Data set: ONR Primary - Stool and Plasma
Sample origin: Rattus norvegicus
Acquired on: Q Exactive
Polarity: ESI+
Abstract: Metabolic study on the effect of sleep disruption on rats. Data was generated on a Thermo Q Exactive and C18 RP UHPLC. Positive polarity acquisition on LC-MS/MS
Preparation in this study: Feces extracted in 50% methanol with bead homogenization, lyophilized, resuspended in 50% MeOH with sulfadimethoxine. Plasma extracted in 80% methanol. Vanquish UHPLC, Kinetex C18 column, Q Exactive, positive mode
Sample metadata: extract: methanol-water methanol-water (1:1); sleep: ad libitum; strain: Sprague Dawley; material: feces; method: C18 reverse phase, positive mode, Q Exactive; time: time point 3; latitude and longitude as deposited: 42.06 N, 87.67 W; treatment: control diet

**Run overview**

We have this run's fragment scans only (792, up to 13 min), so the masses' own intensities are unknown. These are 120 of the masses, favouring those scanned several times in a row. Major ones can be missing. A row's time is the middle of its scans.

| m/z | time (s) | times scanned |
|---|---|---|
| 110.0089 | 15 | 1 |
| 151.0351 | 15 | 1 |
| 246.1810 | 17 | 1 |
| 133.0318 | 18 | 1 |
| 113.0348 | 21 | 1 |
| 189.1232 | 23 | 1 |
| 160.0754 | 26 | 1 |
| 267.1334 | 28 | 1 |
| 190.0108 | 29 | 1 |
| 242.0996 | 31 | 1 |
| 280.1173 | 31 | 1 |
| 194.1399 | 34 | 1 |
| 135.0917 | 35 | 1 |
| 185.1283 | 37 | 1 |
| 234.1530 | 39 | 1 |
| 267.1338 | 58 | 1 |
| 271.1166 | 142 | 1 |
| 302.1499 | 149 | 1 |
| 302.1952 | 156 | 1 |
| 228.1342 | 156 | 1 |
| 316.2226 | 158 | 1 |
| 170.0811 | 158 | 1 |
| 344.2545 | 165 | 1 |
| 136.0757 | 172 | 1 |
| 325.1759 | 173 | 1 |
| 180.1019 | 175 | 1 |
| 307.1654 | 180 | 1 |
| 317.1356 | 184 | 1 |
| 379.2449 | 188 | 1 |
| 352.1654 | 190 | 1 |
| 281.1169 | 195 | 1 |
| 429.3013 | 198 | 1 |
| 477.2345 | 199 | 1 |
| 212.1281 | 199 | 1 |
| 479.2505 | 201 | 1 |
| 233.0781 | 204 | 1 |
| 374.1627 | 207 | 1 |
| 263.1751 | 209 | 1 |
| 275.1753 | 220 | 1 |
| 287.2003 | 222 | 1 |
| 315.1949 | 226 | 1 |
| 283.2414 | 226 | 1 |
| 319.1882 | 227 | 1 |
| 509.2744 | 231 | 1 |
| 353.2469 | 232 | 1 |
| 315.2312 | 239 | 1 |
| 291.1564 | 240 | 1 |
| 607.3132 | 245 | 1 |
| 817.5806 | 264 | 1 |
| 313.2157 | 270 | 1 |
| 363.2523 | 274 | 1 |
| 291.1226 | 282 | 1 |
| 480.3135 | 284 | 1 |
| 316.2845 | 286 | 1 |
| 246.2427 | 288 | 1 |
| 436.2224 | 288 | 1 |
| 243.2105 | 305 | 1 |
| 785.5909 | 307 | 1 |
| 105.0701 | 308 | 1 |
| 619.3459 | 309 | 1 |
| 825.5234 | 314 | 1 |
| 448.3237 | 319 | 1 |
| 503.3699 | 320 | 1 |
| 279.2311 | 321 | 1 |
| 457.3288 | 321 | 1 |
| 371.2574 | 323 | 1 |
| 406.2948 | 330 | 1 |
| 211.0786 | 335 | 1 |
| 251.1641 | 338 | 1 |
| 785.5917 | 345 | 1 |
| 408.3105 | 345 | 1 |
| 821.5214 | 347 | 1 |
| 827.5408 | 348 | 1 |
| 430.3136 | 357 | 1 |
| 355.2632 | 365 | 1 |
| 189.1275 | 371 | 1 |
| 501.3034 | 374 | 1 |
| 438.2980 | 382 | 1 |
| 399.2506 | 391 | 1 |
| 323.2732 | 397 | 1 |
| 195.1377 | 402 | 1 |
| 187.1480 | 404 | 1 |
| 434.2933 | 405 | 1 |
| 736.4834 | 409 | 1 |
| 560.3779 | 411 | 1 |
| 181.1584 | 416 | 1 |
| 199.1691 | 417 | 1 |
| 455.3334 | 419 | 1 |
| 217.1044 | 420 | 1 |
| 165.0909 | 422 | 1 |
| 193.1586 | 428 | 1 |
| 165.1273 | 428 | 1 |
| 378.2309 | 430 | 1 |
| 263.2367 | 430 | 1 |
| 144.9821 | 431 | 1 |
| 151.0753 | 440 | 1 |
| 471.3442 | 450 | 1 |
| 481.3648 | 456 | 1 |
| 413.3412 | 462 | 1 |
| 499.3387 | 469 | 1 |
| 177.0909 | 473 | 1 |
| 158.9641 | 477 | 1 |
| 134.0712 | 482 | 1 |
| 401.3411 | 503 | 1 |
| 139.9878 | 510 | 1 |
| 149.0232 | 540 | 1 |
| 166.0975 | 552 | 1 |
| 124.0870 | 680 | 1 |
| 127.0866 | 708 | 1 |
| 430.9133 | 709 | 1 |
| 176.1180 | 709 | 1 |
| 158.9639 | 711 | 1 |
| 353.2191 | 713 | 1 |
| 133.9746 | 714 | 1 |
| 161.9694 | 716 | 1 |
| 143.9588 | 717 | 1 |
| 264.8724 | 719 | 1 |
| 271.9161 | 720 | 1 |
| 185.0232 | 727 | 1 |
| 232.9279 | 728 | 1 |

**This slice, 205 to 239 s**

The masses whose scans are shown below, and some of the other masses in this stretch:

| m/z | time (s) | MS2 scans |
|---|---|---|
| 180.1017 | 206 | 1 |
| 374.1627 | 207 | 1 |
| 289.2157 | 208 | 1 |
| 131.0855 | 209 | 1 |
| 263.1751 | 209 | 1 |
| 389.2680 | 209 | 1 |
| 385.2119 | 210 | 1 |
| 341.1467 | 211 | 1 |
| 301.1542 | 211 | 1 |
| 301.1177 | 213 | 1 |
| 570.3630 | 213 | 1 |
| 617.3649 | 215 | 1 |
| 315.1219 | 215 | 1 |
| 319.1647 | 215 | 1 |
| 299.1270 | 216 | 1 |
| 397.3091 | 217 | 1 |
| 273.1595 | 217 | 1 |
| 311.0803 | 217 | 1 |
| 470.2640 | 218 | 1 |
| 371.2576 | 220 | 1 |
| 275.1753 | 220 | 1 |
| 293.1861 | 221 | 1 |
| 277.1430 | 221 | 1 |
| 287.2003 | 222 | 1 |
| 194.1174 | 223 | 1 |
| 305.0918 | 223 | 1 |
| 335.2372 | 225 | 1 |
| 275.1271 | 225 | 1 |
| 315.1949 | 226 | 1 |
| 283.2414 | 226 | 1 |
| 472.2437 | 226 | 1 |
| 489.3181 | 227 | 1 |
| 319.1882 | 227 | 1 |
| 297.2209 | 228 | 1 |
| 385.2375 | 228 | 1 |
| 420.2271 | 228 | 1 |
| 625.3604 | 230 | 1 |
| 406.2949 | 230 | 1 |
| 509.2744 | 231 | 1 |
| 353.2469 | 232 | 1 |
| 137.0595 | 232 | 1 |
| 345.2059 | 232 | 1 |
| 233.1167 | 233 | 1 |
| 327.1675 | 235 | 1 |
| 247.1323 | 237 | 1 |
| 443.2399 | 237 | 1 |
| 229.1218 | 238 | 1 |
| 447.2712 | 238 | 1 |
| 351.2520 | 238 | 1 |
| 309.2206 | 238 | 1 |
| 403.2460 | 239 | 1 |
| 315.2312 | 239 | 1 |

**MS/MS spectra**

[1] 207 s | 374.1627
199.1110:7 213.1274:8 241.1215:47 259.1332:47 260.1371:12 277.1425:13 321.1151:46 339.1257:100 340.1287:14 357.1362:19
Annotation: Likely formula C17H24O6S ([M+NH4]+, ion C17H28NO6S+).
Peaks: 213.1274 = C15H17O+; 259.1332 = C16H19O3+; 321.1151 = C17H21O4S+ (2 H2O + NH3 lost); 339.1257 = C17H23O5S+ (H2O + NH3 lost); 357.1362 = C17H25O6S+ (NH3 lost)

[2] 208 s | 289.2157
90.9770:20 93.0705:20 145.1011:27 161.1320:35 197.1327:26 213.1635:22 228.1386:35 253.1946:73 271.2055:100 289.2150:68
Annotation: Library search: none. No formula scored well. Mass differences fit H2O to 271.2055, 2 H2O to 253.1946. Fragments with one fitting formula: 145.1011 C11H13+, 93.0705 C7H9+.

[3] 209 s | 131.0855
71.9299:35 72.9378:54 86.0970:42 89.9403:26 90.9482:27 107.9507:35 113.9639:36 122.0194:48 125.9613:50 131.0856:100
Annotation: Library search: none. No formula scored well.

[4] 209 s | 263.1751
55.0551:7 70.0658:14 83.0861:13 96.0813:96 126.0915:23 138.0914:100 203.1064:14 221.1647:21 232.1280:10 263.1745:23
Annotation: Tentative composition C15H23N2O2+.
Peaks: 55.0551 = C4H7+; 70.0658 = C4H8N+; 83.0861 = C6H11+; 96.0813 = C6H10N+; 126.0915 = C7H12NO+; 138.0914 = C8H12NO+; 203.1064 = C13H15O2+ (C2H8N2 lost); 221.1647 = C13H21N2O+ (C2H2O lost); 263.1745 = precursor

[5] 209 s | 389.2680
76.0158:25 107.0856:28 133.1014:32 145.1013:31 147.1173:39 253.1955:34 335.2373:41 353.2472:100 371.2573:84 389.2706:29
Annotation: Ion formula C24H37O4+; adduct and structure open. Class: Steroids and steroid derivatives.
Peaks: 107.0856 = C8H11+; 133.1014 = C10H13+; 145.1013 = C11H13+; 147.1173 = C11H15+; 253.1955 = C19H25+; 335.2373 = C24H31O+ (3 H2O lost); 353.2472 = C24H33O2+ (2 H2O lost); 389.2706 = precursor
Ranked candidates: 9(11),(5beta)-Cholenic acid-3alpha-ol-12-one, CC(CCC(=O)O)C1CCC2C3CCC4CC(O)CCC4(C)C3=CC(=O)C12C as [M+H]+ 0.09; CC(C=CC(=O)O)C1CCC2C3C(=O)CC4CC(O)CCC4(C)C3CCC12C as [M+H]+ 0.08; 3alpha,6beta,7beta-Trihydroxy-5beta-chol-22-en-24-oic Acid, CC(C=CC(=O)O)C1CCC2C3C(O)C(O)C4CC(O)CCC4(C)C3CCC12C as [M+H-H2O]+ 0.05; something else 0.78

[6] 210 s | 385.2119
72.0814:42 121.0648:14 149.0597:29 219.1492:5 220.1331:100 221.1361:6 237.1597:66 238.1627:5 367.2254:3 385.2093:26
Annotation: Ion formula C22H29N2O4+; adduct and structure open.
Peaks: 72.0814 = C4H10N+; 121.0648 = C8H9O+; 149.0597 = C9H9O2+; 219.1492 = C13H19N2O+; 220.1331 = C13H18NO2+; 237.1597 = C13H21N2O2+; 385.2093 = precursor

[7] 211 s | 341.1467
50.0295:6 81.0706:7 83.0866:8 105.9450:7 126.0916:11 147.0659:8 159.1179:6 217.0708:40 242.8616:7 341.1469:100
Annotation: Tentative composition C17H22N2NaO4+. This scan alone may not settle the call.
Peaks: 81.0706 = C6H9+; 83.0866 = C6H11+; 126.0916 = C7H12NO+; 147.0659 = C6H11O4+; 159.1179 = C12H15+; 217.0708 = C10H12NNaO3+•; 341.1469 = precursor

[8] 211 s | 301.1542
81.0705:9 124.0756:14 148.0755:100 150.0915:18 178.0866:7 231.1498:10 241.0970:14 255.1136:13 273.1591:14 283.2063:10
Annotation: Ion formula C17H21N2O3+; adduct and structure open.
Peaks: 81.0705 = C6H9+; 124.0756 = C7H10NO+; 148.0755 = C9H10NO+; 150.0915 = C9H12NO+; 178.0866 = C10H12NO2+; 231.1498 = C14H19N2O+ (C3H2O2 lost); 241.0970 = C14H13N2O2+ (C3H8O lost); 255.1136 = C15H15N2O2+ (C2H6O lost)

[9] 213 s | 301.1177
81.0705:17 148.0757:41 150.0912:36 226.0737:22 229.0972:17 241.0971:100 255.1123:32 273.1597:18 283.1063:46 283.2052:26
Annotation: Likely formula C16H16N2O4 ([M+H]+, ion C16H17N2O4+).
Peaks: 81.0705 = C6H9+; 148.0757 = C9H10NO+; 150.0912 = C9H12NO+; 226.0737 = C13H10N2O2+•; 229.0972 = C13H13N2O2+ (C3H4O2 lost); 241.0971 = C14H13N2O2+ (C2H4O2 lost)

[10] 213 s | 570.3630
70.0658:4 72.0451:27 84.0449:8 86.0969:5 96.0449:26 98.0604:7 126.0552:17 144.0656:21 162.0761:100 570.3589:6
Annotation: Likely formula C30H51NO9 ([M+H]+, ion C30H52NO9+). Class: Steroids and steroid derivatives.
Peaks: 70.0658 = C4H8N+; 72.0451 = C3H6NO+; 84.0449 = C4H6NO+; 86.0969 = C5H12N+; 96.0449 = C5H6NO+; 98.0604 = C5H8NO+; 126.0552 = C6H8NO2+; 144.0656 = C6H10NO3+; 162.0761 = C6H12NO4+; 570.3589 = precursor

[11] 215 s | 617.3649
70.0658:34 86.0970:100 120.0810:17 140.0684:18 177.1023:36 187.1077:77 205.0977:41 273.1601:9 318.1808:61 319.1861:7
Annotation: Likely formula C31H48N6O7 ([M+H]+, ion C31H49N6O7+). Class: Polypeptides.
Peaks: 70.0658 = C4H8N+; 86.0970 = C5H12N+; 120.0810 = C8H10N+; 177.1023 = C10H13N2O+; 187.1077 = C8H15N2O3+; 205.0977 = C11H13N2O2+; 273.1601 = C16H21N2O2+

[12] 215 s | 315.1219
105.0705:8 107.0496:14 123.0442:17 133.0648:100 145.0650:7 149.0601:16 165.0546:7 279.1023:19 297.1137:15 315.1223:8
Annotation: Likely formula C18H18O5 ([M+H]+, ion C18H19O5+). Class: Furanoid lignans.
Peaks: 105.0705 = C8H9+; 107.0496 = C7H7O+; 123.0442 = C7H7O2+; 133.0648 = C9H9O+; 145.0650 = C10H9O+; 149.0601 = C9H9O2+; 165.0546 = C9H9O3+; 279.1023 = C18H15O3+ (2 H2O lost); 297.1137 = C18H17O4+ (H2O lost); 315.1223 = precursor
Ranked candidates for C18H18O5 [M+H]+: 5-Hydroxyenterolactone, O=C1OCC(Cc2cccc(O)c2)C1Cc1cc(O)cc(O)c1 0.26; 4'-Hydroxyenterolactone, O=C1OCC(Cc2ccc(O)c(O)c2)C1Cc1cccc(O)c1 0.10; 4-Hydroxyenterolactone, O=C1OCC(Cc2cccc(O)c2)C1Cc1ccc(O)c(O)c1 0.08; 6'-Hydroxyenterolactone, O=C1OCC(Cc2cc(O)ccc2O)C1Cc1cccc(O)c1 0.04; 6-Hydroxyenterolactone, O=C1OCC(Cc2cccc(O)c2)C1Cc1cc(O)ccc1O 0.04; something else 0.48

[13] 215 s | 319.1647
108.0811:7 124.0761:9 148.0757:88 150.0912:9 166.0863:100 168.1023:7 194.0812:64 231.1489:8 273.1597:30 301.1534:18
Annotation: Likely formula C17H22N2O4 ([M+H]+, ion C17H23N2O4+).
Peaks: 108.0811 = C7H10N+; 124.0761 = C7H10NO+; 148.0757 = C9H10NO+; 150.0912 = C9H12NO+; 166.0863 = C9H12NO2+; 168.1023 = C9H14NO2+; 194.0812 = C10H12NO3+; 231.1489 = C14H19N2O+ (C3H4O3 lost); 273.1597 = C16H21N2O2+ (CH2O2 lost)

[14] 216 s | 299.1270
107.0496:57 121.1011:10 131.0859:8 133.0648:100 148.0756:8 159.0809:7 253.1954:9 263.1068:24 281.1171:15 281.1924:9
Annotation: Level 3: C18H18O4 | [M+H]+ | Enterolactone or isomer | O=C1OCC(Cc2cccc(O)c2)C1Cc1cccc(O)c1. (Lignans, neolignans and related compounds / Furanoid lignans).
Peaks: 107.0496 = C7H7O+; 133.0648 = C9H9O+; 159.0809 = C11H11O+; 263.1068 = C18H15O2+ (2 H2O lost); 281.1171 = C18H17O3+ (H2O lost)

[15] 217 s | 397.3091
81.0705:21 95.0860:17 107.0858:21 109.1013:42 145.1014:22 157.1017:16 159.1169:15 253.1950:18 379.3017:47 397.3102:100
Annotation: Ion formula C27H41O2+; adduct and structure open. Class: Steroids and steroid derivatives.
Peaks: 81.0705 = C6H9+; 95.0860 = C7H11+; 107.0858 = C8H11+; 109.1013 = C8H13+; 145.1014 = C11H13+; 157.1017 = C12H13+; 159.1169 = C12H15+; 253.1950 = C19H25+; 379.3017 = C27H39O+ (H2O lost); 397.3102 = precursor

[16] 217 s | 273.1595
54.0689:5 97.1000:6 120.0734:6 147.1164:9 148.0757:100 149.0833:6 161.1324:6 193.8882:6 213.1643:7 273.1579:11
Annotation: Tentative composition C16H21N2O2+.
Peaks: 147.1164 = C11H15+; 148.0757 = C9H10NO+; 161.1324 = C12H17+; 273.1579 = precursor

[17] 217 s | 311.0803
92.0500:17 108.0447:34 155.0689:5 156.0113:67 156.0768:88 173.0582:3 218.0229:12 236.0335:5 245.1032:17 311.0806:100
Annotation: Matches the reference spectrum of Sulfadimethoxine. Formula C12H14N4O4S, ion [M+H]+, structure COc1cc(NS(=O)(=O)c2ccc(N)cc2)nc(OC)n1. The spectrum does not separate it from Sulfadoxine (COc1ncnc(NS(=O)(=O)c2ccc(N)cc2)c1OC). Belongs to Benzene and substituted derivatives.
Peaks: 92.0500 = C6H6N+; 108.0447 = C6H6NO+; 156.0113 = C6H6NO2S+; 156.0768 = C6H10N3O2+; 218.0229 = C6H8N3O4S+ (C6H7N lost); 245.1032 = C12H13N4O2+ (H2O2S lost); 311.0806 = precursor

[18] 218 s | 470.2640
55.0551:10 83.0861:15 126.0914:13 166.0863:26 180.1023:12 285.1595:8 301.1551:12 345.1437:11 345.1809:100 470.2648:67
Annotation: Tentative composition C26H36N3O5+. Possibly formed in the source.
Peaks: 55.0551 = C4H7+; 83.0861 = C6H11+; 126.0914 = C7H12NO+; 166.0863 = C9H12NO2+; 180.1023 = C10H14NO2+; 285.1595 = C17H21N2O2+; 301.1551 = C17H21N2O3+; 345.1809 = C19H25N2O4+; 470.2648 = precursor

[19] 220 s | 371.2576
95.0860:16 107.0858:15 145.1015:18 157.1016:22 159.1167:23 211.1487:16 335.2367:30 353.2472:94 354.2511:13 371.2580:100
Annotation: Ion formula C24H35O3+; adduct and structure open. Class: Steroids and steroid derivatives.
Peaks: 95.0860 = C7H11+; 107.0858 = C8H11+; 145.1015 = C11H13+; 157.1016 = C12H13+; 159.1167 = C12H15+; 211.1487 = C16H19+; 335.2367 = C24H31O+ (2 H2O lost); 353.2472 = C24H33O2+ (H2O lost); 371.2580 = precursor

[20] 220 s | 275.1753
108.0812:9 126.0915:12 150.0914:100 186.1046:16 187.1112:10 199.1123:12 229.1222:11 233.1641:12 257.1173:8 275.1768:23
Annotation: Tentative composition C16H23N2O2+. This scan alone may not settle the call.
Peaks: 108.0812 = C7H10N+; 126.0915 = C7H12NO+; 150.0914 = C9H12NO+; 186.1046 = C13H14O+•; 187.1112 = C13H15O+ (C3H8N2O lost); 199.1123 = C14H15O+ (C2H8N2O lost); 229.1222 = C15H17O2+ (CH6N2 lost); 275.1768 = precursor

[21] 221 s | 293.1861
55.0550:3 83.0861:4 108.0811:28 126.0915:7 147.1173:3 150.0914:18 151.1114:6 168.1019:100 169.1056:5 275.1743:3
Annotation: Ion formula C16H25N2O3+; adduct and structure open.
Peaks: 83.0861 = C6H11+; 108.0811 = C7H10N+; 126.0915 = C7H12NO+; 150.0914 = C9H12NO+; 151.1114 = C10H15O+; 168.1019 = C9H14NO2+

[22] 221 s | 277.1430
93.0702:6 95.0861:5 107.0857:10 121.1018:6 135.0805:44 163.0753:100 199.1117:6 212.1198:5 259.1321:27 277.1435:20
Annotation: Ion formula C16H21O4+; adduct and structure open.
Peaks: 93.0702 = C7H9+; 95.0861 = C7H11+; 107.0857 = C8H11+; 121.1018 = C9H13+; 135.0805 = C9H11O+; 163.0753 = C10H11O2+; 199.1117 = C14H15O+ (C2H6O3 lost); 277.1435 = precursor

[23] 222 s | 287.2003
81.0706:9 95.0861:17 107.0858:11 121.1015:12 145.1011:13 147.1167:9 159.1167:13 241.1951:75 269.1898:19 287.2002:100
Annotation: Ion formula C19H27O2+; adduct and structure open.
Peaks: 81.0706 = C6H9+; 95.0861 = C7H11+; 107.0858 = C8H11+; 121.1015 = C9H13+; 145.1011 = C11H13+; 147.1167 = C11H15+; 159.1167 = C12H15+; 241.1951 = C18H25+ (CH2O2 lost); 269.1898 = C19H25O+ (H2O lost); 287.2002 = precursor

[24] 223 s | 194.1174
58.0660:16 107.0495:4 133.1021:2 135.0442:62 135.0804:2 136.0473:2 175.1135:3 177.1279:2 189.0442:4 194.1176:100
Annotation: [M]+ of C11H16NO2; best candidate, uncertain: (4-carboxyphenyl)methyl-trimethylazanium, C[N+](C)(C)Cc1ccc(C(=O)O)cc1.
Peaks: 58.0660 = C3H8N+; 107.0495 = C7H7O+ (C4H9NO lost); 135.0442 = C8H7O2+ (C3H9N lost); 194.1176 = precursor
Ranked candidates for C11H16NO2 [M]+: (4-carboxyphenyl)methyl-trimethylazanium, C[N+](C)(C)Cc1ccc(C(=O)O)cc1 0.57; (3-carboxyphenyl)methyl-trimethylazanium, C[N+](C)(C)Cc1cccc(C(=O)O)c1 0.06; something else 0.37

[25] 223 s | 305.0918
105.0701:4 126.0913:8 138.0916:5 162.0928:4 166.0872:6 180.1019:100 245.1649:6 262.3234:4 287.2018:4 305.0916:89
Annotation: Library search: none. No formula scored well. Fragments with one fitting formula: 166.0872 C9H12NO2+, 138.0916 C8H12NO+, 126.0913 C7H12NO+.

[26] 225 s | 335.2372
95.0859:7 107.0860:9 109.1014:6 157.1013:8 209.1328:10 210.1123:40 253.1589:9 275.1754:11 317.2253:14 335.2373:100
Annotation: Tentative composition C24H31O+. This scan alone may not settle the call.
Peaks: 95.0859 = C7H11+; 107.0860 = C8H11+; 109.1014 = C8H13+; 157.1013 = C12H13+; 209.1328 = C16H17+; 253.1589 = C18H21O+ (C6H10 lost); 335.2373 = precursor

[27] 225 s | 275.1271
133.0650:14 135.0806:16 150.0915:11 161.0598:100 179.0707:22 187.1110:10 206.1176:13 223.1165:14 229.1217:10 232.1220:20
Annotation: Ion formula C16H19O4+; adduct and structure open.
Peaks: 133.0650 = C9H9O+; 135.0806 = C9H11O+; 161.0598 = C10H9O2+; 179.0707 = C10H11O3+ (C6H8O lost)

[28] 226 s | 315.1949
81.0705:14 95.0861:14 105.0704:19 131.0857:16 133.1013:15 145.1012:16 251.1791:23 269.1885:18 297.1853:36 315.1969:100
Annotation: Ion formula C20H27O3+; adduct and structure open.
Peaks: 81.0705 = C6H9+; 95.0861 = C7H11+; 105.0704 = C8H9+; 131.0857 = C10H11+; 133.1013 = C10H13+; 145.1012 = C11H13+; 251.1791 = C19H23+ (CH2O2 + H2O lost); 297.1853 = C20H25O2+ (H2O lost); 315.1969 = precursor

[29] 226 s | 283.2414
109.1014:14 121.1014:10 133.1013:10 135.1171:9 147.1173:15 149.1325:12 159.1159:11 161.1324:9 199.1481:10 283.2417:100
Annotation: Tentative composition C21H31+.
Peaks: 109.1014 = C8H13+; 121.1014 = C9H13+; 133.1013 = C10H13+; 135.1171 = C10H15+; 147.1173 = C11H15+; 149.1325 = C11H17+; 161.1324 = C12H17+; 199.1481 = C15H19+ (C6H12 lost); 283.2417 = precursor
Ranked candidates for C21H30 [M+H]+: C=CC1CCC2C3CCC4=C(CCC(=C)C4)C3CCC12C 0.13; C=C1CCC2=C(C1)CC(C)C1C2CCC2(C)C(=C)CCC12 0.06; C=C1CCC(C)CC1=CC=C1CCCC2(C)C(=C)CCC12 0.05; CC=C1C=C(C=C(C)C=CC2=C(C)CCCC2(C)C)CC1 0.03; something else 0.73

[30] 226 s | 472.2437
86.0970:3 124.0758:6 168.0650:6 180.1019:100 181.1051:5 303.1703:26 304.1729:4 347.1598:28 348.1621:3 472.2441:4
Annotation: Tentative composition C25H34N3O6+. Another ion of the same compound would help confirm this.
Peaks: 124.0758 = C7H10NO+; 168.0650 = C8H10NO3+; 180.1019 = C10H14NO2+; 303.1703 = C17H23N2O3+; 347.1598 = C18H23N2O5+; 472.2441 = precursor

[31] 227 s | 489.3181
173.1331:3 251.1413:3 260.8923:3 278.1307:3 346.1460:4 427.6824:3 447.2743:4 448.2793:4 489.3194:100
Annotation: Tentative composition C27H46NaO6+.
Peaks: 173.1331 = C13H17+; 447.2743 = C24H40NaO6+ (C3H6 lost); 448.2793 = C24H41NaO6+•; 489.3194 = precursor

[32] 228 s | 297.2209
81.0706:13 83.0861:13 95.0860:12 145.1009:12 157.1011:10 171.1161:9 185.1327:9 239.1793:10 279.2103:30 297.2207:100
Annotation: Ion formula C21H29O+; adduct and structure open. Class: Steroids and steroid derivatives.
Peaks: 81.0706 = C6H9+; 83.0861 = C6H11+; 95.0860 = C7H11+; 145.1009 = C11H13+; 157.1011 = C12H13+; 185.1327 = C14H17+; 239.1793 = C18H23+ (C3H6O lost); 279.2103 = C21H27+ (H2O lost); 297.2207 = precursor

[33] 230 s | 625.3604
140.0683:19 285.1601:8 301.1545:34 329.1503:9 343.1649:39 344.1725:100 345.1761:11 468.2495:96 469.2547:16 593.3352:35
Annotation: Likely formula C34H48N4O7 ([M+H]+, ion C34H49N4O7+). Class: Tetrapyrroles and derivatives.
Peaks: 285.1601 = C17H21N2O2+; 301.1545 = C17H21N2O3+; 329.1503 = C18H21N2O4+; 343.1649 = C19H23N2O4+; 344.1725 = C19H24N2O4+•; 468.2495 = C26H34N3O5+; 593.3352 = C33H45N4O6+ (CH4O lost)

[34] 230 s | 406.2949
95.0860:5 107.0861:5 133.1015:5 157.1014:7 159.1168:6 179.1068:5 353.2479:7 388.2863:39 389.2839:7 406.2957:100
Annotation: Ion formula C24H40NO4+; adduct and structure open. Class: Steroids and steroid derivatives.
Peaks: 95.0860 = C7H11+; 107.0861 = C8H11+; 133.1015 = C10H13+; 157.1014 = C12H13+; 159.1168 = C12H15+; 179.1068 = C11H15O2+; 353.2479 = C24H33O2+ (2 H2O + NH3 lost); 388.2863 = C24H38NO3+ (H2O lost); 406.2957 = precursor

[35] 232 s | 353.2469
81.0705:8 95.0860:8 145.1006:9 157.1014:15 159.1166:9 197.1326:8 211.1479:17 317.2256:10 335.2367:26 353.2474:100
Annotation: Ion formula C24H33O2+; adduct and structure open. Class: Steroids and steroid derivatives. Possibly formed in the source.
Peaks: 81.0705 = C6H9+; 95.0860 = C7H11+; 145.1006 = C11H13+; 157.1014 = C12H13+; 159.1166 = C12H15+; 197.1326 = C15H17+; 211.1479 = C16H19+; 335.2367 = C24H31O+ (H2O lost); 353.2474 = precursor

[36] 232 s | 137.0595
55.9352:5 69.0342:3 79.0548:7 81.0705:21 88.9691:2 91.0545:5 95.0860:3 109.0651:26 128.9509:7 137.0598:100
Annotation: Ion formula C8H9O2+; adduct and structure open.
Peaks: 69.0342 = C4H5O+ (C4H4O lost); 79.0548 = C6H7+ (C2H2O2 lost); 81.0705 = C6H9+ (C2O2 lost); 91.0545 = C7H7+ (CH2O2 lost); 109.0651 = C7H9O+ (CO lost); 137.0598 = precursor

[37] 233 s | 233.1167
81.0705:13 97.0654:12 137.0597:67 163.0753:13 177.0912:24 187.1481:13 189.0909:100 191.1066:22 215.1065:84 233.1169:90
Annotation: Ion formula C14H17O3+; adduct and structure open.
Peaks: 81.0705 = C6H9+; 97.0654 = C6H9O+; 137.0597 = C8H9O2+ (C6H8O lost); 163.0753 = C10H11O2+ (C4H6O lost); 177.0912 = C11H13O2+ (C3H4O lost); 189.0909 = C12H13O2+ (C2H4O lost); 191.1066 = C12H15O2+ (C2H2O lost); 215.1065 = C14H15O2+ (H2O lost); 233.1169 = precursor

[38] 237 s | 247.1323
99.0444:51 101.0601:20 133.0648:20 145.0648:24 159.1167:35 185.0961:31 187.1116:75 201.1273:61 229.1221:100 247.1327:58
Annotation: Ion formula C15H19O3+; adduct and structure open.
Peaks: 99.0444 = C5H7O2+; 101.0601 = C5H9O2+; 133.0648 = C9H9O+; 145.0648 = C10H9O+; 159.1167 = C12H15+ (C3H4O3 lost); 185.0961 = C13H13O+ (C2H6O2 lost); 187.1116 = C13H15O+ (C2H4O2 lost); 201.1273 = C14H17O+ (CH2O2 lost); 229.1221 = C15H17O2+ (H2O lost); 247.1327 = precursor

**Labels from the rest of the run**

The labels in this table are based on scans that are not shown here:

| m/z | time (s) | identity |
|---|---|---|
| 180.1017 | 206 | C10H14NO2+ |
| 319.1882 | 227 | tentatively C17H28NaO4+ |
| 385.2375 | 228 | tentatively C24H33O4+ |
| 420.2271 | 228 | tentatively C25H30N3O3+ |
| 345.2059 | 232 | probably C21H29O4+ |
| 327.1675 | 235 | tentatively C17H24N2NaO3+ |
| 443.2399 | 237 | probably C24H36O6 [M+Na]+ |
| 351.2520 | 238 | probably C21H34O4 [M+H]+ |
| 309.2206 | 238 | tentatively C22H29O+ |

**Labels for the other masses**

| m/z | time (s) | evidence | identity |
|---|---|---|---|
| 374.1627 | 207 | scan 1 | probably C17H24O6S [M+NH4]+ |
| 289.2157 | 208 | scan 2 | unknown |
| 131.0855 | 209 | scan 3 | unknown |
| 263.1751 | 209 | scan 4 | tentatively C15H23N2O2+ |
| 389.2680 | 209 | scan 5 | C24H37O4+ |
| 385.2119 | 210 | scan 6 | C22H29N2O4+ |
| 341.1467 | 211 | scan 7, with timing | probably [M+Na]+ of the molecule that gives 319.1647 (C17H22N2O4) |
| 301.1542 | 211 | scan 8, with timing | probably [M+H-H2O]+ of the molecule that gives 319.1647 (C17H22N2O4) |
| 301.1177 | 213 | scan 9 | probably C16H16N2O4 [M+H]+ |
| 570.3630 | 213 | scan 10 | probably C30H51NO9 [M+H]+ |
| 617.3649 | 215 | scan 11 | probably C31H48N6O7 [M+H]+ |
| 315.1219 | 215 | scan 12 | probably C18H18O5 [M+H]+ |
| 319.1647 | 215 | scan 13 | probably C17H22N2O4 [M+H]+ |
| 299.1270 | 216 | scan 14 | tentatively Enterolactone or an isomer, C18H18O4 [M+H]+ |
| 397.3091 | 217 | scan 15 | C27H41O2+ |
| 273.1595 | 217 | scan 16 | tentatively C16H21N2O2+ |
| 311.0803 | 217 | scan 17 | putatively Sulfadimethoxine or an isomer, C12H14N4O4S [M+H]+, often an added standard |
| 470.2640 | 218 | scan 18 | tentatively C26H36N3O5+ |
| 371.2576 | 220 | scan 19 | C24H35O3+ |
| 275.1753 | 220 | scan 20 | tentatively C16H23N2O2+ |
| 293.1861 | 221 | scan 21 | C16H25N2O3+ |
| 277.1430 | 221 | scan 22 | C16H21O4+ |
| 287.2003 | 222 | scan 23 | C19H27O2+ |
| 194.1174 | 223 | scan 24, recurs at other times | tentatively (4-carboxyphenyl)methyl-trimethylazanium, C11H16NO2 [M]+, usually a lab contaminant (perhaps background, or a peak's tail) |
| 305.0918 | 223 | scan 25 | unknown |
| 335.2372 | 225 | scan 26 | tentatively C24H31O+ |
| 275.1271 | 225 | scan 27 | C16H19O4+ |
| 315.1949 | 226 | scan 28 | C20H27O3+ |
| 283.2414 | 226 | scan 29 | tentatively C21H31+ |
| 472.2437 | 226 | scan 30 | tentatively C25H34N3O6+ |
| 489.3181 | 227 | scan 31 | tentatively C27H46NaO6+ |
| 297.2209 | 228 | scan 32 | C21H29O+ |
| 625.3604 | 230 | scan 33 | probably C34H48N4O7 [M+H]+ |
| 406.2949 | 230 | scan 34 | C24H40NO4+ |
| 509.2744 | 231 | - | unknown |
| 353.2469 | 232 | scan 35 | C24H33O2+ |
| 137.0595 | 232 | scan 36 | C8H9O2+ |
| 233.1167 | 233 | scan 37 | C14H17O3+ |
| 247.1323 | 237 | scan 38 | C15H19O3+ |
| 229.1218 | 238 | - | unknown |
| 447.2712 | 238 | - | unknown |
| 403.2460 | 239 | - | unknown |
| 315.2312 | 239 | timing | probably [M+H-2H2O]+ of the molecule that gives 351.2520 (C21H34O4) |

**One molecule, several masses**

- At 215 s, 3 masses probably come from one molecule, C17H22N2O4: 319.1647 [M+H]+, 341.1467 [M+Na]+ and 301.1542 [M+H-H2O]+.
- At 238 s, 2 masses probably come from one molecule, C21H34O4: 351.2520 [M+H]+ and 315.2312 [M+H-2H2O]+.